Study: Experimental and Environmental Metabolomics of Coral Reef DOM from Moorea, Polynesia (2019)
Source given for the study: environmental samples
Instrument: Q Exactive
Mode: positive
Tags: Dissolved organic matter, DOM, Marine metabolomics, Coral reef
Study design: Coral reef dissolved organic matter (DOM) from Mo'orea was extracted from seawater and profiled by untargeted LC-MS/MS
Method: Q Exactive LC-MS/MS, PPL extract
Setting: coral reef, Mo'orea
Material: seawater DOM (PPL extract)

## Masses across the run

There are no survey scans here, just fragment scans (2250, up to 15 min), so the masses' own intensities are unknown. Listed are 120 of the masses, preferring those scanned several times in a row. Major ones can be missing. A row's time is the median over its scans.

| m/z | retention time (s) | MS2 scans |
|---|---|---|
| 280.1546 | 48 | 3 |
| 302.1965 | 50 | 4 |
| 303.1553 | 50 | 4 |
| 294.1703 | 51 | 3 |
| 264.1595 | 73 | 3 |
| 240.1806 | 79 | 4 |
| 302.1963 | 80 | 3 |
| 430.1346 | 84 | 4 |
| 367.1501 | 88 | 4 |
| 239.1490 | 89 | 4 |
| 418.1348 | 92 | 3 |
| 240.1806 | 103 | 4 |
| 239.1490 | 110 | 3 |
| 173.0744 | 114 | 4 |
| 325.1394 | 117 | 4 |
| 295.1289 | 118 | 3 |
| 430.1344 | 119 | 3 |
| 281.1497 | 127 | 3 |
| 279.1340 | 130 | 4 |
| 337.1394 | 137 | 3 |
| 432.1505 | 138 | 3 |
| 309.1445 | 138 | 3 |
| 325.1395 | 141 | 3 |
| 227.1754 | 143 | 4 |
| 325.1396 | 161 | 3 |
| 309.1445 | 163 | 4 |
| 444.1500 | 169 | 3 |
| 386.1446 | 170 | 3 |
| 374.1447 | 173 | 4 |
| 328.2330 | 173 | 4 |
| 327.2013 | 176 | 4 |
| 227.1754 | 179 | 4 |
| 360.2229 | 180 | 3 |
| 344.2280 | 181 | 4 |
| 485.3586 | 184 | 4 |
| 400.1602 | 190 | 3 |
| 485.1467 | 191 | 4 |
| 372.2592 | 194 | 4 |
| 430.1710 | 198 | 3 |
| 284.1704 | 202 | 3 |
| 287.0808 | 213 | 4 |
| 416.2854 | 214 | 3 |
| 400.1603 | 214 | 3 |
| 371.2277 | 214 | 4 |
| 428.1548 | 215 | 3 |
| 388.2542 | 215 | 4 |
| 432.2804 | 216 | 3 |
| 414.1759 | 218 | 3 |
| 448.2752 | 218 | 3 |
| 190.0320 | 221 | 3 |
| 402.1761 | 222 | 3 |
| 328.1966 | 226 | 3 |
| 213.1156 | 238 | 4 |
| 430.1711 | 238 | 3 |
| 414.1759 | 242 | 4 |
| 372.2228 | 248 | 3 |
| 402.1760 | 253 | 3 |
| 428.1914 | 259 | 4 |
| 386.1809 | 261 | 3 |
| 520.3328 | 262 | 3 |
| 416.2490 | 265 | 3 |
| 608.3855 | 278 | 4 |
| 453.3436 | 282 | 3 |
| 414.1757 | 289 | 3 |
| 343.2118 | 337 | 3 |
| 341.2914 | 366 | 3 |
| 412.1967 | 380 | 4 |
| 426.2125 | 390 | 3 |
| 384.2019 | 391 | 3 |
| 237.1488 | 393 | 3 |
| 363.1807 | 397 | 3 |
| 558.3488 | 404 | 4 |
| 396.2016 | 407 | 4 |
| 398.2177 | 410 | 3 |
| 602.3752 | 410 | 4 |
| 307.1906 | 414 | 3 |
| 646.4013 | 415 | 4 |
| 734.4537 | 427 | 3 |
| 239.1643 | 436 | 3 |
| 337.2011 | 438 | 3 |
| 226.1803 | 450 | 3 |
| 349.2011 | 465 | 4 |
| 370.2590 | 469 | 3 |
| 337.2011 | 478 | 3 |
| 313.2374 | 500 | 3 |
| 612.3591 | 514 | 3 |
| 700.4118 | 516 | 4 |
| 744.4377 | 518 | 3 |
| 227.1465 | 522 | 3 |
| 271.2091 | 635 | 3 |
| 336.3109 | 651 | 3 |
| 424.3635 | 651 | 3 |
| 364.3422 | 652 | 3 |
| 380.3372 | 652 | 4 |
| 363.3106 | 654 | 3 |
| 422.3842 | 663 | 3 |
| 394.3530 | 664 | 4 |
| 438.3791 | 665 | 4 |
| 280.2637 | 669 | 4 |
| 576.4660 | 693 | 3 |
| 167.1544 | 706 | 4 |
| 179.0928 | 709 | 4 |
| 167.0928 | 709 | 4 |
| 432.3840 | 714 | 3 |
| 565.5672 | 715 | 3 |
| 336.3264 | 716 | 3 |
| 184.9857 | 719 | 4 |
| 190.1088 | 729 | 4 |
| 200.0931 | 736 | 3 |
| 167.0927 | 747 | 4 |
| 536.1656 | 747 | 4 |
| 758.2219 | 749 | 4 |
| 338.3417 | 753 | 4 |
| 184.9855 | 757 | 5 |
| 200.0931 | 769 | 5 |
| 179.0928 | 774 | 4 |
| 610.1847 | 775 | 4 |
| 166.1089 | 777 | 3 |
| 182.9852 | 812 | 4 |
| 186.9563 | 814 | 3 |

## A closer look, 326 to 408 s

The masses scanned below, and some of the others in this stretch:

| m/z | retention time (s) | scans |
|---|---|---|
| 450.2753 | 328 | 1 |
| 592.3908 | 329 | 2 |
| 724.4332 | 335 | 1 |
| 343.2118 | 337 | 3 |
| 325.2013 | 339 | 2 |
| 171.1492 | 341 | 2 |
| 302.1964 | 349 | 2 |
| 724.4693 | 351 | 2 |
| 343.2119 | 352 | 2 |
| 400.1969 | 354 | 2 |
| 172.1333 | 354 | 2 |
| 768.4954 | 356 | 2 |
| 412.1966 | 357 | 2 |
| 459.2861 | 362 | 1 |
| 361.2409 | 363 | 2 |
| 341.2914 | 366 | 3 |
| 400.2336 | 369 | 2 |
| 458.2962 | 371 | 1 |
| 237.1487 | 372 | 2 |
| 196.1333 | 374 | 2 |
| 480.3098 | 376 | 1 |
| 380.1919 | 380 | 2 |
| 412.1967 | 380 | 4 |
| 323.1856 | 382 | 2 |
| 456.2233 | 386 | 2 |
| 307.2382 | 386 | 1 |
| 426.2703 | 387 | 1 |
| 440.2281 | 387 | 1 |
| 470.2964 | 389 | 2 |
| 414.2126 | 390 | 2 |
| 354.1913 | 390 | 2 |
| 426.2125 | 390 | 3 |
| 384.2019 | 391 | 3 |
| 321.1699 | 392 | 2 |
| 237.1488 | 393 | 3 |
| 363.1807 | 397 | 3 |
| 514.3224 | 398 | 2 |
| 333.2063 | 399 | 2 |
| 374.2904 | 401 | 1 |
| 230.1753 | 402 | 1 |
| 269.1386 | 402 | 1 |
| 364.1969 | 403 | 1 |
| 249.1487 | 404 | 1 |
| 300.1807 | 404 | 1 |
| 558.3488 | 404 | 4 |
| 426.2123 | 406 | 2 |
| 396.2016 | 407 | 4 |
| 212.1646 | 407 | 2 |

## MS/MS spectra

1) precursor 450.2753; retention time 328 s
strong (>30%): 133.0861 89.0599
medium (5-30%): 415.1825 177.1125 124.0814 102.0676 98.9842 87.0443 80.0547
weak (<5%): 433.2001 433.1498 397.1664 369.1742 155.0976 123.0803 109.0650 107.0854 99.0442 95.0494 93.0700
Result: Fragments with one fitting formula: 133.0861 C6H13O3+, 89.0599 C4H9O2+, 87.0443 C4H7O2+. Commonly read as 133.0861 (polyethylene glycol unit), 89.0599 (polyethylene glycol unit), though other structures fit.

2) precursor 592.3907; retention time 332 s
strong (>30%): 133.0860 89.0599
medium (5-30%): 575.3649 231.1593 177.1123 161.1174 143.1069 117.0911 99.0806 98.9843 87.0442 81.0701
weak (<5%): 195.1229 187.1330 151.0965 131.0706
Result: Tentatively CCOCCOCCOCCOCCOCCOCCOCCOCCOCCOCCOCCOCCO (C26H54O13, [M+NH4]+). (p = 0.57).
Assigned peaks:
  81.0701: C6H9+
  87.0442: C4H7O2+
  89.0599: C4H9O2+
  99.0806: C6H11O+
  117.0911: C6H13O2+
  131.0706: C6H11O3+
  133.0860: C6H13O3+
  143.1069: C8H15O2+
  161.1174: C8H17O3+
  177.1123: C8H17O4+
  187.1330: C10H19O3+
  231.1593: C12H23O4+
  575.3649: C26H55O13+
Ranked candidates for C26H54O13 [M+NH4]+:
  CCOCCOCCOCCOCCOCCOCCOCCOCCOCCOCCOCCOCCO: 57%
  not listed: 43%

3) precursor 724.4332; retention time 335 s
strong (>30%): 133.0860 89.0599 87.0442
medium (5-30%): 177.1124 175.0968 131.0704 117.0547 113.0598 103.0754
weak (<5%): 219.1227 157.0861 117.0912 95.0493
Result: Ion C31H66NO17+, likely [M+NH4]+ of C31H62O17; structure open. (p = 0.80).
Assigned peaks:
  87.0442: C4H7O2+
  89.0599: C4H9O2+
  95.0493: C6H7O+
  103.0754: C5H11O2+
  113.0598: C6H9O2+
  117.0547: C5H9O3+
  131.0704: C6H11O3+
  133.0860: C6H13O3+
  175.0968: C8H15O4+
  177.1124: C8H17O4+

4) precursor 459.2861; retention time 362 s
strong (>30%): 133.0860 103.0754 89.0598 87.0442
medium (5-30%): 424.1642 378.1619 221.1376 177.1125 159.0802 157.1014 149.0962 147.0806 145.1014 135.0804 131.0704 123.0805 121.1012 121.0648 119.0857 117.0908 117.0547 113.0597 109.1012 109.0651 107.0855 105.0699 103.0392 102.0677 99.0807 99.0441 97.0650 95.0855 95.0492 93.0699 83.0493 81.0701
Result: Fragments with one fitting formula: 159.0802 C11H11O+, 157.1014 C12H13+, 149.0962 C10H13O+, 145.1014 C11H13+, 135.0804 C9H11O+, 133.0860 C6H13O3+, 131.0704 C6H11O3+, 123.0805 C8H11O+, 121.1012 C9H13+, 121.0648 C8H9O+, 119.0857 C9H11+, 117.0908 C6H13O2+, 117.0547 C5H9O3+, 113.0597 C6H9O2+, 109.1012 C8H13+, 109.0651 C7H9O+, 107.0855 C8H11+, 105.0699 C8H9+, 103.0754 C5H11O2+, 103.0392 C4H7O3+, 99.0807 C6H11O+, 99.0441 C5H7O2+, 97.0650 C6H9O+, 95.0855 C7H11+, 95.0492 C6H7O+, 93.0699 C7H9+, 89.0598 C4H9O2+, 87.0442 C4H7O2+, 83.0493 C5H7O+, 81.0701 C6H9+. Commonly read as 133.0860 (polyethylene glycol unit), 89.0598 (polyethylene glycol unit), though other structures fit.

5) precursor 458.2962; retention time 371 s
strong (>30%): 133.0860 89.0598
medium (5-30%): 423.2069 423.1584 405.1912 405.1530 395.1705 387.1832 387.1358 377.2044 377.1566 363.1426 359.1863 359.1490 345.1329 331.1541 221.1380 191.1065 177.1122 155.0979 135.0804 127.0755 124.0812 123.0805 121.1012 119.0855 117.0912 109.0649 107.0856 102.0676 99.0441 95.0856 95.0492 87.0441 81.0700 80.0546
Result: Best ion formula, uncertain: C20H44NO10+. The call may need more than this one scan. (p = 0.66).
Assigned peaks:
  81.0700: C6H9+
  87.0441: C4H7O2+
  89.0598: C4H9O2+
  95.0492: C6H7O+
  95.0856: C7H11+
  99.0441: C5H7O2+
  107.0856: C8H11+
  109.0649: C7H9O+
  117.0912: C6H13O2+
  119.0855: C9H11+
  121.1012: C9H13+
  123.0805: C8H11O+
  127.0755: C7H11O2+
  133.0860: C6H13O3+
  135.0804: C9H11O+
  177.1122: C8H17O4+
  191.1065: C12H15O2+
  221.1380: C10H21O5+
Ranked candidates:
  1,4,7,10,13,16,19,22,25,28-decaoxacyclotriacontane, C1COCCOCCOCCOCCOCCOCCOCCOCCOCCO1 as [M+NH4]+: 9%
  NCCOCCOCCOCCOCCOCCOCCOCCOCCOCCO as [M+H]+: 7%
  C=COCCOCCOCCOCCOCCOCCOCCOCCOCCO as [M+NH4]+ (in silico): 5%
  not listed: 79%

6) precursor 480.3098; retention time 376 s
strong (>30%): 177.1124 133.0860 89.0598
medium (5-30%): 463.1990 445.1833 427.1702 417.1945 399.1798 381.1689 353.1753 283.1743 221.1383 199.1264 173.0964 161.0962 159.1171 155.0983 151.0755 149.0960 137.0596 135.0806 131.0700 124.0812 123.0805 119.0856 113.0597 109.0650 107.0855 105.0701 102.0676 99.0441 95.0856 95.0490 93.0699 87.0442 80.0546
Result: Formula candidates: C23H47NO7P+, score 0.11. Fragments with one fitting formula: 159.1171 C12H15+, 151.0755 C9H11O2+, 149.0960 C10H13O+, 135.0806 C9H11O+, 133.0860 C6H13O3+, 131.0700 C6H11O3+, 123.0805 C8H11O+, 119.0856 C9H11+, 113.0597 C6H9O2+, 109.0650 C7H9O+, 107.0855 C8H11+, 105.0701 C8H9+, 99.0441 C5H7O2+, 95.0856 C7H11+, 95.0490 C6H7O+, 93.0699 C7H9+, 89.0598 C4H9O2+, 87.0442 C4H7O2+. Commonly read as 133.0860 (polyethylene glycol unit), 89.0598 (polyethylene glycol unit), though other structures fit.

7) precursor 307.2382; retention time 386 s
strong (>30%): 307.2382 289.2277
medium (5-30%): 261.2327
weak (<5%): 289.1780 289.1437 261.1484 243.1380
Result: Ion C18H31N2O2+, likely [M+H]+ of C18H30N2O2; structure open. (p = 0.71).
Assigned peaks:
  261.2327: C17H29N2+
  289.2277: C18H29N2O+
  307.2382: precursor

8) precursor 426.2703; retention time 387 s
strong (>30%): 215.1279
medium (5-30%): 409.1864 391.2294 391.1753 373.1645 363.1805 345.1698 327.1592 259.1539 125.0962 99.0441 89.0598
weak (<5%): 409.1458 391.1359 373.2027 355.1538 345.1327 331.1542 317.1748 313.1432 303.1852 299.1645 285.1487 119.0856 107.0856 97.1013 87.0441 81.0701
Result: Ion C19H40NO9+, likely [M+NH4]+ of C19H36O9; structure open. (p = 0.98).
Assigned peaks:
  89.0598: C4H9O2+
  97.1013: C7H13+
  99.0441: C5H7O2+
  125.0962: C8H13O+
  215.1279: C11H19O4+

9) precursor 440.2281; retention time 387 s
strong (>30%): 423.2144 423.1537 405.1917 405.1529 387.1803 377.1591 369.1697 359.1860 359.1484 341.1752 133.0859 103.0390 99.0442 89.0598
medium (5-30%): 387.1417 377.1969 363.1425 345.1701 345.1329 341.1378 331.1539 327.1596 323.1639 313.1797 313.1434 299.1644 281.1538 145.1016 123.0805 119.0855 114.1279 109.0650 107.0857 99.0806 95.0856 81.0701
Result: Ion formula C22H34NO8+; adduct and structure open. (p = 0.97).
Assigned peaks:
  81.0701: C6H9+
  89.0598: C4H9O2+
  95.0856: C7H11+
  99.0442: C5H7O2+
  99.0806: C6H11O+
  103.0390: C4H7O3+
  107.0857: C8H11+
  109.0650: C7H9O+
  119.0855: C9H11+
  123.0805: C8H11O+
  133.0859: C6H13O3+
  145.1016: C11H13+
  281.1538: C19H21O2+
  299.1644: C19H23O3+
  313.1434: C19H21O4+
  313.1797: C20H25O3+
  323.1639: C21H23O3+
  327.1596: C20H23O4+
  331.1539: C19H23O5+
  341.1378: C20H21O5+
  341.1752: C21H25O4+
  345.1329: C19H21O6+
  345.1701: C20H25O5+
  359.1484: C20H23O6+
  359.1860: C21H27O5+
  369.1697: C22H25O5+
  377.1591: C20H25O7+
  377.1969: C21H29O6+
  387.1803: C22H27O6+
  405.1917: C22H29O7+

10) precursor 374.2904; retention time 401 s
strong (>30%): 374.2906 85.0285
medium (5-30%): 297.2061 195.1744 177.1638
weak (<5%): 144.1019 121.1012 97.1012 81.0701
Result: acylcarnitine; CAR 13:0;O; C20H39NO5; [M+H]+. Only the carbons, unsaturation and extra oxygens of the chain are known.
Assigned peaks:
  85.0285: C4H5O2+
  97.1012: C7H13+
  177.1638: C13H21+
  195.1744: C13H23O+
  297.2061: C17H29O4+
  374.2906: precursor

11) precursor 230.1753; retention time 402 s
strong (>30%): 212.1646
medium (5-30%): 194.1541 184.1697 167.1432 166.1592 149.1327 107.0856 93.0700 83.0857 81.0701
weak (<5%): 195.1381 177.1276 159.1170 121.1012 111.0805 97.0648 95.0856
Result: Ion C12H24NO3+, likely [M+H]+ of C12H23NO3; structure open. (p = 0.98). Likely class: Fatty Acyls.
Assigned peaks:
  81.0701: C6H9+
  83.0857: C6H11+
  93.0700: C7H9+
  107.0856: C8H11+
  121.1012: C9H13+
  149.1327: C11H17+
  166.1592: C11H20N+
  167.1432: C11H19O+
  184.1697: C11H22NO+
  194.1541: C12H20NO+
  212.1646: C12H22NO2+
Ranked candidates for C12H23NO3 [M+H]+:
  12-amino-12-oxododecanoic acid, NC(=O)CCCCCCCCCCC(=O)O (in silico): 21%
  not listed: 79%

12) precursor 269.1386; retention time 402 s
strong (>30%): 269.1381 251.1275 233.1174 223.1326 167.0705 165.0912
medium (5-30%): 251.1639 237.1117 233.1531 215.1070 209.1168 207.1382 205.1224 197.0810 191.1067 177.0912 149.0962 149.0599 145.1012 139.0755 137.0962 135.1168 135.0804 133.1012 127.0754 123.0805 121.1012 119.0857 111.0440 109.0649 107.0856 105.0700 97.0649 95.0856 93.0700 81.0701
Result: Ion formula C14H21O5+; adduct and structure open. (p = 1.00).
Assigned peaks:
  81.0701: C6H9+
  93.0700: C7H9+
  95.0856: C7H11+
  97.0649: C6H9O+
  105.0700: C8H9+
  107.0856: C8H11+
  109.0649: C7H9O+
  111.0440: C6H7O2+
  119.0857: C9H11+
  121.1012: C9H13+
  123.0805: C8H11O+
  127.0754: C7H11O2+
  133.1012: C10H13+
  135.0804: C9H11O+
  135.1168: C10H15+
  137.0962: C9H13O+
  139.0755: C8H11O2+
  145.1012: C11H13+
  149.0599: C9H9O2+
  149.0962: C10H13O+
  165.0912: C10H13O2+
  167.0705: C9H11O3+
  177.0912: C11H13O2+
  191.1067: C12H15O2+
  197.0810: C10H13O4+
  205.1224: C13H17O2+
  207.1382: C13H19O2+
  209.1168: C12H17O3+
  215.1070: C14H15O2+
  223.1326: C13H19O3+
  233.1174: C14H17O3+
  237.1117: C13H17O4+
  251.1275: C14H19O4+
  269.1381: precursor

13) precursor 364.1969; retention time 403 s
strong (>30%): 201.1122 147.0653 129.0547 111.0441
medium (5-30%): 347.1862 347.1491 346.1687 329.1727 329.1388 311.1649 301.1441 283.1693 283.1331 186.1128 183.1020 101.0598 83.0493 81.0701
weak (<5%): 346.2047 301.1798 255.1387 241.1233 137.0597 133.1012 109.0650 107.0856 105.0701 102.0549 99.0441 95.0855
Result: Ion C16H30NO8+, likely [M+NH4]+ of C16H26O8; structure open. (p = 0.98). Likely class: Carboxylic acids and derivatives.
Assigned peaks:
  81.0701: C6H9+
  83.0493: C5H7O+
  101.0598: C5H9O2+
  111.0441: C6H7O2+
  129.0547: C6H9O3+
  147.0653: C6H11O4+
  183.1020: C10H15O3+
  186.1128: C9H16NO3+
  201.1122: C10H17O4+
Ranked candidates for C16H26O8 [M+NH4]+:
  6-[4-(5-carboxypentanoyloxy)butoxy]-6-oxohexanoic acid, O=C(O)CCCCC(=O)OCCCCOC(=O)CCCCC(=O)O: 37%
  6-[3-(5-carboxypentanoyloxy)butoxy]-6-oxohexanoic acid, CC(CCOC(=O)CCCCC(=O)O)OC(=O)CCCCC(=O)O: 10%
  not listed: 53%

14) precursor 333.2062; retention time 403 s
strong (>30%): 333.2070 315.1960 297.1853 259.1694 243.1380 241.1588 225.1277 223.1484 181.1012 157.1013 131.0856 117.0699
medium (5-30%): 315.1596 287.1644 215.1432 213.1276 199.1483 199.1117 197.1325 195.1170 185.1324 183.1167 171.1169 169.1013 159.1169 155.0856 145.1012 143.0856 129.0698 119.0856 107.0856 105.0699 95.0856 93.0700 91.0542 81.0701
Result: Ion formula C20H29O4+; adduct and structure open. (p = 1.00).
Assigned peaks:
  81.0701: C6H9+
  91.0542: C7H7+
  93.0700: C7H9+
  95.0856: C7H11+
  105.0699: C8H9+
  107.0856: C8H11+
  117.0699: C9H9+
  119.0856: C9H11+
  129.0698: C10H9+
  131.0856: C10H11+
  143.0856: C11H11+
  145.1012: C11H13+
  155.0856: C12H11+
  157.1013: C12H13+
  159.1169: C12H15+
  169.1013: C13H13+
  171.1169: C13H15+
  181.1012: C14H13+
  183.1167: C14H15+
  185.1324: C14H17+
  197.1325: C15H17+
  199.1117: C14H15O+
  199.1483: C15H19+
  213.1276: C15H17O+
  215.1432: C15H19O+
  223.1484: C17H19+
  241.1588: C17H21O+
  243.1380: C16H19O2+
  259.1694: C17H23O2+
  287.1644: C18H23O3+
  297.1853: C20H25O2+
  315.1960: C20H27O3+
  333.2070: precursor

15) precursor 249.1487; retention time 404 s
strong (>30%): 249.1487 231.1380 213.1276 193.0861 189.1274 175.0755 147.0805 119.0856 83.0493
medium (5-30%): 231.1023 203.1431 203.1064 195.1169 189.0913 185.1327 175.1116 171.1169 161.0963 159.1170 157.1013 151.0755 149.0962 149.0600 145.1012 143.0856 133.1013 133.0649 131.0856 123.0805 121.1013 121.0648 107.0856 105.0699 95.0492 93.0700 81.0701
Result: Ion C15H21O3+, likely [M+H]+ of C15H20O3; structure open. (p = 0.88).
Assigned peaks:
  81.0701: C6H9+
  83.0493: C5H7O+
  93.0700: C7H9+
  95.0492: C6H7O+
  105.0699: C8H9+
  107.0856: C8H11+
  119.0856: C9H11+
  121.0648: C8H9O+
  121.1013: C9H13+
  123.0805: C8H11O+
  131.0856: C10H11+
  133.0649: C9H9O+
  133.1013: C10H13+
  143.0856: C11H11+
  145.1012: C11H13+
  147.0805: C10H11O+
  149.0600: C9H9O2+
  149.0962: C10H13O+
  151.0755: C9H11O2+
  157.1013: C12H13+
  159.1170: C12H15+
  161.0963: C11H13O+
  171.1169: C13H15+
  175.0755: C11H11O2+
  175.1116: C12H15O+
  185.1327: C14H17+
  189.0913: C12H13O2+
  189.1274: C13H17O+
  193.0861: C11H13O3+
  195.1169: C15H15+
  203.1064: C13H15O2+
  203.1431: C14H19O+
  213.1276: C15H17O+
  231.1380: C15H19O2+
  249.1487: precursor

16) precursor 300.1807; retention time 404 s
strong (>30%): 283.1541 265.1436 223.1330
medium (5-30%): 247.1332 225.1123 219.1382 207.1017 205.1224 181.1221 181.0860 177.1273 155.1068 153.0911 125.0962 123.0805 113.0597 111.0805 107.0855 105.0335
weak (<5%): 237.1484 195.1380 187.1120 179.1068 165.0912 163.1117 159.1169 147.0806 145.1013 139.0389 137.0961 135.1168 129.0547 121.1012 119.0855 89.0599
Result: Ion C15H26NO5+, likely [M+NH4]+ of C15H22O5; structure open. (p = 0.99).
Assigned peaks:
  105.0335: C7H5O+
  107.0855: C8H11+
  111.0805: C7H11O+
  113.0597: C6H9O2+
  123.0805: C8H11O+
  125.0962: C8H13O+
  137.0961: C9H13O+
  153.0911: C9H13O2+
  155.1068: C9H15O2+
  163.1117: C11H15O+
  165.0912: C10H13O2+
  177.1273: C12H17O+
  179.1068: C11H15O2+
  181.0860: C10H13O3+
  181.1221: C11H17O2+
  205.1224: C13H17O2+
  207.1017: C12H15O3+
  219.1382: C14H19O2+
  223.1330: C13H19O3+
  225.1123: C12H17O4+
  237.1484: C14H21O3+
  247.1332: C15H19O3+
  265.1436: C15H21O4+
  283.1541: C15H23O5+

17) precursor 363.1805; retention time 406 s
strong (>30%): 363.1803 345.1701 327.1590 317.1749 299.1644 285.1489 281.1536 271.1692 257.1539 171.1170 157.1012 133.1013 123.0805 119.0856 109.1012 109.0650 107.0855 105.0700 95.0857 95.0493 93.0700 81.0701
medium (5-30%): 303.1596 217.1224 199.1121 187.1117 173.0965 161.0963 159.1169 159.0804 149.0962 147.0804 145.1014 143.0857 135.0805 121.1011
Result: Ion formula C20H27O6+; adduct and structure open. (p = 1.00).
Assigned peaks:
  81.0701: C6H9+
  93.0700: C7H9+
  95.0493: C6H7O+
  95.0857: C7H11+
  105.0700: C8H9+
  107.0855: C8H11+
  109.0650: C7H9O+
  109.1012: C8H13+
  119.0856: C9H11+
  121.1011: C9H13+
  123.0805: C8H11O+
  133.1013: C10H13+
  135.0805: C9H11O+
  143.0857: C11H11+
  145.1014: C11H13+
  147.0804: C10H11O+
  149.0962: C10H13O+
  157.1012: C12H13+
  159.0804: C11H11O+
  159.1169: C12H15+
  161.0963: C11H13O+
  171.1170: C13H15+
  173.0965: C12H13O+
  187.1117: C13H15O+
  199.1121: C14H15O+
  217.1224: C14H17O2+
  257.1539: C17H21O2+
  271.1692: C18H23O2+
  281.1536: C19H21O2+
  285.1489: C18H21O3+
  299.1644: C19H23O3+
  303.1596: C18H23O4+
  317.1749: C19H25O4+
  327.1590: C20H23O4+
  345.1701: C20H25O5+
  363.1803: precursor

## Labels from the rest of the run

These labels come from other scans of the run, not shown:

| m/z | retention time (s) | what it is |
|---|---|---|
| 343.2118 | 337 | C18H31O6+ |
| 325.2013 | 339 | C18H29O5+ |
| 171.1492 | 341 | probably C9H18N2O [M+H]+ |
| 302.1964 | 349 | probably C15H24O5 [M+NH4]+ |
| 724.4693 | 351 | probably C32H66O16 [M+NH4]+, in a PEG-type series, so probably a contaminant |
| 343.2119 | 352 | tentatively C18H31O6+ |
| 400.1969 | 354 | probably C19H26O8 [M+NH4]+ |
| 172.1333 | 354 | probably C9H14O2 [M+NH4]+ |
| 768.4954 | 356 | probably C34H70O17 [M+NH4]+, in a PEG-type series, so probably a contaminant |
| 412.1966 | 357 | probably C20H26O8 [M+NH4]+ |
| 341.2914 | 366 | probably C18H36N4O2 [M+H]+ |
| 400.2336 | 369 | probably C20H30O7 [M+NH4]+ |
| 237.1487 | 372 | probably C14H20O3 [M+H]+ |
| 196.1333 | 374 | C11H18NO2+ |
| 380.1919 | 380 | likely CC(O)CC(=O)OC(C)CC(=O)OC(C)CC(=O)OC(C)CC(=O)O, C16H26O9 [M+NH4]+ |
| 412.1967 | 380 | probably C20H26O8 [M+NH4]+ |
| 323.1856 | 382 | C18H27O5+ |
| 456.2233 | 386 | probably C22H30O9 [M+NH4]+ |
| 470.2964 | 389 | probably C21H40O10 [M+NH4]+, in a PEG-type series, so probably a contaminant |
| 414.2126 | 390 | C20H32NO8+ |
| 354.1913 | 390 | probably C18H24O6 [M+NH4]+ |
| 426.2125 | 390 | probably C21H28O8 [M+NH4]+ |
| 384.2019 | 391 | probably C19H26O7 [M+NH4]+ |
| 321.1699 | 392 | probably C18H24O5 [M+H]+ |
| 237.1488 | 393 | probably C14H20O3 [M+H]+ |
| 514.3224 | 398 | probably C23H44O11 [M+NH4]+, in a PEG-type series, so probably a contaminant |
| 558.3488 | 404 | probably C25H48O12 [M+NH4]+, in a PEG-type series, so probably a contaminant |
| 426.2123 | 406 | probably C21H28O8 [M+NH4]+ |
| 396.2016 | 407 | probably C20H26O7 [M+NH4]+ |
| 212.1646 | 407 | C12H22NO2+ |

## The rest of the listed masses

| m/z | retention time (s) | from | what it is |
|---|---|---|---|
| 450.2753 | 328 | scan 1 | not assigned |
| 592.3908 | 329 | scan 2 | tentatively CCOCCOCCOCCOCCOCCOCCOCCOCCOCCOCCOCCOCCO, C26H54O13 [M+NH4]+, usually a lab contaminant |
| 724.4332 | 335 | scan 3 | probably C31H62O17 [M+NH4]+, in a PEG-type series, so probably a contaminant |
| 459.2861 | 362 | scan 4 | not assigned |
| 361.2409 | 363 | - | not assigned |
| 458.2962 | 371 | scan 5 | tentatively C20H44NO10+, in a PEG-type series, so probably a contaminant |
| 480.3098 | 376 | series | likely an ethoxylated polymer, one of a series with steps of C2H4O |
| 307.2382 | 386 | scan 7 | probably C18H30N2O2 [M+H]+ |
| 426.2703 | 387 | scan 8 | probably C19H36O9 [M+NH4]+, in a PEG-type series, so probably a contaminant |
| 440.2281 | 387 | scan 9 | C22H34NO8+ |
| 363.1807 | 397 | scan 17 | C20H27O6+ |
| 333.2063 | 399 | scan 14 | C20H29O4+ |
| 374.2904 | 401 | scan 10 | CAR 13:0;O, C20H39NO5 [M+H]+ |
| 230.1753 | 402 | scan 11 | probably C12H23NO3 [M+H]+ |
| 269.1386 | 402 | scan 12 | C14H21O5+ |
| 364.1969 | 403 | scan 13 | probably C16H26O8 [M+NH4]+ |
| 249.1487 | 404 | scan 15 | probably C15H20O3 [M+H]+ |
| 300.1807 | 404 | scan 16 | probably C15H22O5 [M+NH4]+ |